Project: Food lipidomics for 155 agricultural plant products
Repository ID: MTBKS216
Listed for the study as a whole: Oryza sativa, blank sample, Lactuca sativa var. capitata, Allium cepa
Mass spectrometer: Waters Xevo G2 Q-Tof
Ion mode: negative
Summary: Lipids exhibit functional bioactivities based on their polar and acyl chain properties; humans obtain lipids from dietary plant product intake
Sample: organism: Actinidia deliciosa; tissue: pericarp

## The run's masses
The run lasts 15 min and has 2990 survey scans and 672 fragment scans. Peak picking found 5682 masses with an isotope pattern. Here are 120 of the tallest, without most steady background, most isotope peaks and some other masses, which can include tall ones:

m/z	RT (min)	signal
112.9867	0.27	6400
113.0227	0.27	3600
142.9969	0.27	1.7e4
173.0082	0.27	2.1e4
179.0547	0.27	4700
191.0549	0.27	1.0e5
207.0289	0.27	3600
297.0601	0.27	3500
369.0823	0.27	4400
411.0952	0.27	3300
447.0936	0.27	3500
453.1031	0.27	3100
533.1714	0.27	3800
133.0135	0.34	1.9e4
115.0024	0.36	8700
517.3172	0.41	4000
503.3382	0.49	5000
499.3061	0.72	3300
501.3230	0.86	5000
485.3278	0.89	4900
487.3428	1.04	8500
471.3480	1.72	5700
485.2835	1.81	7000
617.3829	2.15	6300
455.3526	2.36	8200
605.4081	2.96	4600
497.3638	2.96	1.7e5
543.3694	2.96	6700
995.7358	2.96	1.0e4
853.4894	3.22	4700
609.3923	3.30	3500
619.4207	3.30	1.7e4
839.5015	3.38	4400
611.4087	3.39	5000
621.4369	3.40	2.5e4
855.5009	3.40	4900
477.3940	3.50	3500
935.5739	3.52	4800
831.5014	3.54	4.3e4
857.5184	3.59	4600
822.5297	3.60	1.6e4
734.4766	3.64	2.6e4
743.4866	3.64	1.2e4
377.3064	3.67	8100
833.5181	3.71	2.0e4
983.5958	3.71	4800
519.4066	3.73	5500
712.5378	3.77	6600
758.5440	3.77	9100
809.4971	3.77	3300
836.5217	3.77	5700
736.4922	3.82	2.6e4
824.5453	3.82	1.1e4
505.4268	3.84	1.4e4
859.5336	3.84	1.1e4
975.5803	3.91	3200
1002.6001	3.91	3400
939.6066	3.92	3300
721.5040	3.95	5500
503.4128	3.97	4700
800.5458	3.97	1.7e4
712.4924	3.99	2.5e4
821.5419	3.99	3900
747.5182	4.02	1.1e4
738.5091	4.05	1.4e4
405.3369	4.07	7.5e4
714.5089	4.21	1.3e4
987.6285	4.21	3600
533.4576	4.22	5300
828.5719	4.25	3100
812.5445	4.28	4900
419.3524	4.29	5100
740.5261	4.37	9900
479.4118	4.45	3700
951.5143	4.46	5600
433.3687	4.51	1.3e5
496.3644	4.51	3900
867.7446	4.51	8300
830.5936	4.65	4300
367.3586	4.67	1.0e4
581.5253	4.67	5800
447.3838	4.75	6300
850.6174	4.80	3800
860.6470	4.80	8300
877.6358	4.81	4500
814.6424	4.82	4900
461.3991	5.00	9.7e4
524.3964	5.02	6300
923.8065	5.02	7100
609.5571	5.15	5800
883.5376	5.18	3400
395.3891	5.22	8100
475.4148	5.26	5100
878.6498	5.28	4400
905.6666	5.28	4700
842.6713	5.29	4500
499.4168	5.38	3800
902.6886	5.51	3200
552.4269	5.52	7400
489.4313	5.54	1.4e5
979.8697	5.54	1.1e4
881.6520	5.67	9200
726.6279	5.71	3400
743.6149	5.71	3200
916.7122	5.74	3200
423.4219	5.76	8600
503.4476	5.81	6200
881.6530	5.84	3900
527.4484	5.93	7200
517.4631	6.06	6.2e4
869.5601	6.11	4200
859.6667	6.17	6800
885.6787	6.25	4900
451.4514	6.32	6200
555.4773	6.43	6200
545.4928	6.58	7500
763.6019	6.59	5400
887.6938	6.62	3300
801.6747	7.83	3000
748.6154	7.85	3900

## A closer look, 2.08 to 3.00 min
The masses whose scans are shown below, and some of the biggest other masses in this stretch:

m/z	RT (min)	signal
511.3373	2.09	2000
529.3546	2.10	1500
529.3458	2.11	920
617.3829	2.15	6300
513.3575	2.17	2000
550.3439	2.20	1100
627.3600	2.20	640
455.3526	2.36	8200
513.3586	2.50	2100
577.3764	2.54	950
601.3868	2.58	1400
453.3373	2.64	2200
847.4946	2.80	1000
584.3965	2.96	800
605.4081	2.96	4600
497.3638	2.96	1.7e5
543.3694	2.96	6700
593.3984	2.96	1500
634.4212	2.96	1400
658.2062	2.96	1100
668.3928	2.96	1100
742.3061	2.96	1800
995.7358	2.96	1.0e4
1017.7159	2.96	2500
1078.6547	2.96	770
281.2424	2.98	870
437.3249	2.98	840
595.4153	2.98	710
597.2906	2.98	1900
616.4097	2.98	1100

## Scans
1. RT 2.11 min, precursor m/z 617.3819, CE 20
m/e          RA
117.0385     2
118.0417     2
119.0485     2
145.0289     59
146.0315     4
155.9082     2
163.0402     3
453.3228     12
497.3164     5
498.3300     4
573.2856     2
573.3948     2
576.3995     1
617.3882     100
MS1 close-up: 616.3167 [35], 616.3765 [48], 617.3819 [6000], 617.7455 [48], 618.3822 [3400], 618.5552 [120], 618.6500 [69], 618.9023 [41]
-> Likely formula C39H54O6 ([M-H]-, ion C39H53O6-). (p = 0.97). Class: Prenol lipids.
Peak formulas, by exact mass: m/z 617.3882 C39H53O6- (precursor); m/z 497.3164 C38H41-; m/z 453.3228 C26H45O6-; m/z 163.0402 C9H7O3-; m/z 145.0289 C9H5O2-
Possible structures for C39H54O6 [M-H]- (probability): 3-O-cis-Coumaroylmaslinic acid, CC1(C)CCC2(C(=O)O)CCC3(C)C(=CCC4C5(C)CC(O)C(OC(=O)C=Cc6ccc(O)cc6)C(C)(C)C5CCC43C)C2C1, p=0.18; CC1CCC2(C(=O)O)CCC3(C)C(=CCC4C5(C)CC(O)C(OC(=O)C=Cc6ccc(O)cc6)C(C)(C)C5CCC43C)C2C1C, p=0.17; 3-O-E-p-coumaroyl alphitolic acid, C=C(C)C1CCC2(C(=O)O)CCC3(C)C(CCC4C5(C)CC(O)C(OC(=O)C=Cc6ccc(O)cc6)C(C)(C)C5CCC43C)C12, p=0.09; CC1CC(C(=O)O)C2CCC3(C)C(=CCC4C5(C)CC(O)C(OC(=O)C=Cc6ccc(O)cc6)C(C)(C)C5CCC43C)C2C1C, p=0.08; something else, p=0.48

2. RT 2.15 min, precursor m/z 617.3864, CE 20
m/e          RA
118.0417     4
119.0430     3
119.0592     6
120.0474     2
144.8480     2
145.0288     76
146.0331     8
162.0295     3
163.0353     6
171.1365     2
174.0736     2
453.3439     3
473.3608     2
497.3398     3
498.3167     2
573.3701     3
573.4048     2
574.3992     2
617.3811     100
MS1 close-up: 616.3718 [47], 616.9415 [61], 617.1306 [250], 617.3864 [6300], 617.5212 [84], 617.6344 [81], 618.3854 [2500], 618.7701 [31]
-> No formula scored well. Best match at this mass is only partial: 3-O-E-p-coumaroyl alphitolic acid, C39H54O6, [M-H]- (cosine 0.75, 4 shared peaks).

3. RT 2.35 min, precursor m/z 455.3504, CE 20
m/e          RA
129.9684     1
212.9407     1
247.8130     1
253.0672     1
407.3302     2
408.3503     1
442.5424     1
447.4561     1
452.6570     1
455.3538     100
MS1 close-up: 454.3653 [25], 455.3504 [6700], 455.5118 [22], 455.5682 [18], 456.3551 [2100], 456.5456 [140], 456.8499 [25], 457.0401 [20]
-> Tentative composition C30H47O3-. A better scan would help confirm this.

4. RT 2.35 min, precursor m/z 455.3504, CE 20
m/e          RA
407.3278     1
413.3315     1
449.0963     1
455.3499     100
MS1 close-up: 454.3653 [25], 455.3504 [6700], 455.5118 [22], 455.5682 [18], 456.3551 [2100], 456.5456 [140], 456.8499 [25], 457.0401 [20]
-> Tentative composition C30H47O3-. A better scan would help confirm this. (p = 0.86).
Peak formulas, by exact mass: m/z 455.3499 C30H47O3- (precursor); m/z 407.3278 C29H43O- loss of CH4O2

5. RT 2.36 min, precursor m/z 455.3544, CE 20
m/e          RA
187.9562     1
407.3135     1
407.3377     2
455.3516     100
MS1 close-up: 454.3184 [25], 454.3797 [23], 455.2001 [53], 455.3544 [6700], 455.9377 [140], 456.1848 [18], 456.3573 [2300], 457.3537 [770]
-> Tentative composition C30H47O3-. A better scan would help confirm this.

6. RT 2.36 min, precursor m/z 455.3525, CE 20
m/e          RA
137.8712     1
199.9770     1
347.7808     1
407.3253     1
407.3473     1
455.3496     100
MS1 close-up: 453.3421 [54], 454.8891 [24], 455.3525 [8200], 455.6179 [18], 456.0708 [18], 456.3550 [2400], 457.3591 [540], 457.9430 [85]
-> Tentative composition C30H47O3-. A better scan would help confirm this.

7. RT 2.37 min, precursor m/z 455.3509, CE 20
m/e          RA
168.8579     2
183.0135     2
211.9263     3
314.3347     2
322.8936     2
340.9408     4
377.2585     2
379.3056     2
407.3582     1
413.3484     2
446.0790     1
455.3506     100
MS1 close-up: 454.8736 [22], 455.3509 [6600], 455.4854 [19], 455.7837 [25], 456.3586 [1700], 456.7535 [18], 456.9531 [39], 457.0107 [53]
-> Tentative composition C30H47O3-. A better scan would help confirm this.

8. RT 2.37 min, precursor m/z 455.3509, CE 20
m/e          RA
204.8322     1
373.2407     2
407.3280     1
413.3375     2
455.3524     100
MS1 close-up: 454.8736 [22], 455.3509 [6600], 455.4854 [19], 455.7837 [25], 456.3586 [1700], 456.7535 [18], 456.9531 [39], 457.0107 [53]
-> Tentative composition C30H47O3-. A better scan would help confirm this.

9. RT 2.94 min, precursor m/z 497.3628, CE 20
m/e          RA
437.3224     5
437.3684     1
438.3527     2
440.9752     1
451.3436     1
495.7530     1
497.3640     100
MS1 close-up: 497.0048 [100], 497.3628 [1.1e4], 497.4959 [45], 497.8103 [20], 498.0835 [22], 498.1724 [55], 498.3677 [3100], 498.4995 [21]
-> Tentative composition C32H49O4-. A better scan would help confirm this.

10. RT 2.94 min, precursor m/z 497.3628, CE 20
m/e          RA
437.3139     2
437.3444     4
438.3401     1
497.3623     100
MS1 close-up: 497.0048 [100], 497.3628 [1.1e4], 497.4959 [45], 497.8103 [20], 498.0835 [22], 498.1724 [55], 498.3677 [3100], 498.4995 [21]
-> Tentative composition C32H49O4-. (p = 0.84).
Peak formulas, by exact mass: m/z 497.3623 C32H49O4- (precursor); m/z 437.3444 C30H45O2- loss of C2H4O2

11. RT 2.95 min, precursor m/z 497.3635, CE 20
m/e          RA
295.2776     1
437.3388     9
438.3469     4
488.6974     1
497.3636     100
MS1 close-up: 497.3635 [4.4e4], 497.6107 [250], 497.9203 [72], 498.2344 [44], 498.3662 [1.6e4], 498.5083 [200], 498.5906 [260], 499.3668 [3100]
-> Tentative composition C32H49O4-. (p = 0.82).
Peak formulas, by exact mass: m/z 497.3636 C32H49O4- (precursor); m/z 437.3388 C30H45O2- loss of C2H4O2

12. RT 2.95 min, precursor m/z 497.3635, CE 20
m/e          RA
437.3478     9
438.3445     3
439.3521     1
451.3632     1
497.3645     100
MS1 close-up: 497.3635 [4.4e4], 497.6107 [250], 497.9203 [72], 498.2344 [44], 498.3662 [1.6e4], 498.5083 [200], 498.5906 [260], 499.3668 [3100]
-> Tentative composition C32H49O4-. A better scan would help confirm this.

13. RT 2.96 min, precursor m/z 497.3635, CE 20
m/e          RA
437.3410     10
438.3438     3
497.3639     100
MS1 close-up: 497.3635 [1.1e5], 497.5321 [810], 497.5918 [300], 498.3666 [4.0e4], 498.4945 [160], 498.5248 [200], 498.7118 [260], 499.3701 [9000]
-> Tentative composition C32H49O4-. A better scan would help confirm this. (p = 0.86).
Peak formulas, by exact mass: m/z 497.3639 C32H49O4- (precursor); m/z 437.3410 C30H45O2- loss of C2H4O2

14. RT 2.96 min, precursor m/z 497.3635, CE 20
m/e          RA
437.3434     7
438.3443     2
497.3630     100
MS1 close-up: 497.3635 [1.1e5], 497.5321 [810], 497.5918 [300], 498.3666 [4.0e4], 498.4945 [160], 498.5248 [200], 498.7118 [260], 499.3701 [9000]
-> Tentative composition C32H49O4-. A better scan would help confirm this. (p = 0.86).
Peak formulas, by exact mass: m/z 497.3630 C32H49O4- (precursor); m/z 437.3434 C30H45O2- loss of C2H4O2

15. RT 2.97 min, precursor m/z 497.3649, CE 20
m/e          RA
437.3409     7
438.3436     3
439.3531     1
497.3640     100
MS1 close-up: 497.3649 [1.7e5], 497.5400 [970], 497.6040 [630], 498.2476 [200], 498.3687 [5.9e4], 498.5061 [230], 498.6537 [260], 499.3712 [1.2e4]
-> Tentative composition C32H49O4-. A better scan would help confirm this. (p = 0.86).
Peak formulas, by exact mass: m/z 497.3640 C32H49O4- (precursor); m/z 439.3531 C30H47O2- loss of C2H2O2; m/z 437.3409 C30H45O2- loss of C2H4O2

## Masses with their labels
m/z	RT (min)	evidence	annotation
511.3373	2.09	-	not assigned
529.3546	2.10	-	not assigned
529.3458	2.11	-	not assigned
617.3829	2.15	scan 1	probably C39H54O6 [M-H]-
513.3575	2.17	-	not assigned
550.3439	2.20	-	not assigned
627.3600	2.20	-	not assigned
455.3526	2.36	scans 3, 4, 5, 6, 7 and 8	tentatively C30H47O3-
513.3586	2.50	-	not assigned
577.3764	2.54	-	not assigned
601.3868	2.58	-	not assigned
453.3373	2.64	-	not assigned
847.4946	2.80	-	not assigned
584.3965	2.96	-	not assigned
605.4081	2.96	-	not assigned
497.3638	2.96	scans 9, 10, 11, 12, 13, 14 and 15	tentatively C32H49O4-, which with 543.3694, 995.7358 and 1017.7159 fits [M-H]- of C32H50O4
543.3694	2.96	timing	probably [M+HCOO]- of the molecule that gives 497.3638 (tentatively C32H50O4)
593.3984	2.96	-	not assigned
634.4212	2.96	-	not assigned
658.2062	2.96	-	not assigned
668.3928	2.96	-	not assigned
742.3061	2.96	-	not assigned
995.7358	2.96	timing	probably [2M-H]- of the molecule that gives 497.3638 (tentatively C32H50O4)
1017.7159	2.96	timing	probably [2M+Na-2H]- of the molecule that gives 497.3638 (tentatively C32H50O4)
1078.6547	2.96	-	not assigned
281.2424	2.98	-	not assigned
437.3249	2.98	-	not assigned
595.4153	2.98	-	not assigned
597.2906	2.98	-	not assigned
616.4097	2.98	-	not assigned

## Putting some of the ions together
- At 2.96 min, 4 masses probably come from one molecule, C32H50O4: 497.3638 [M-H]-, 543.3694 [M+HCOO]-, 995.7358 [2M-H]- and 1017.7159 [2M+Na-2H]-.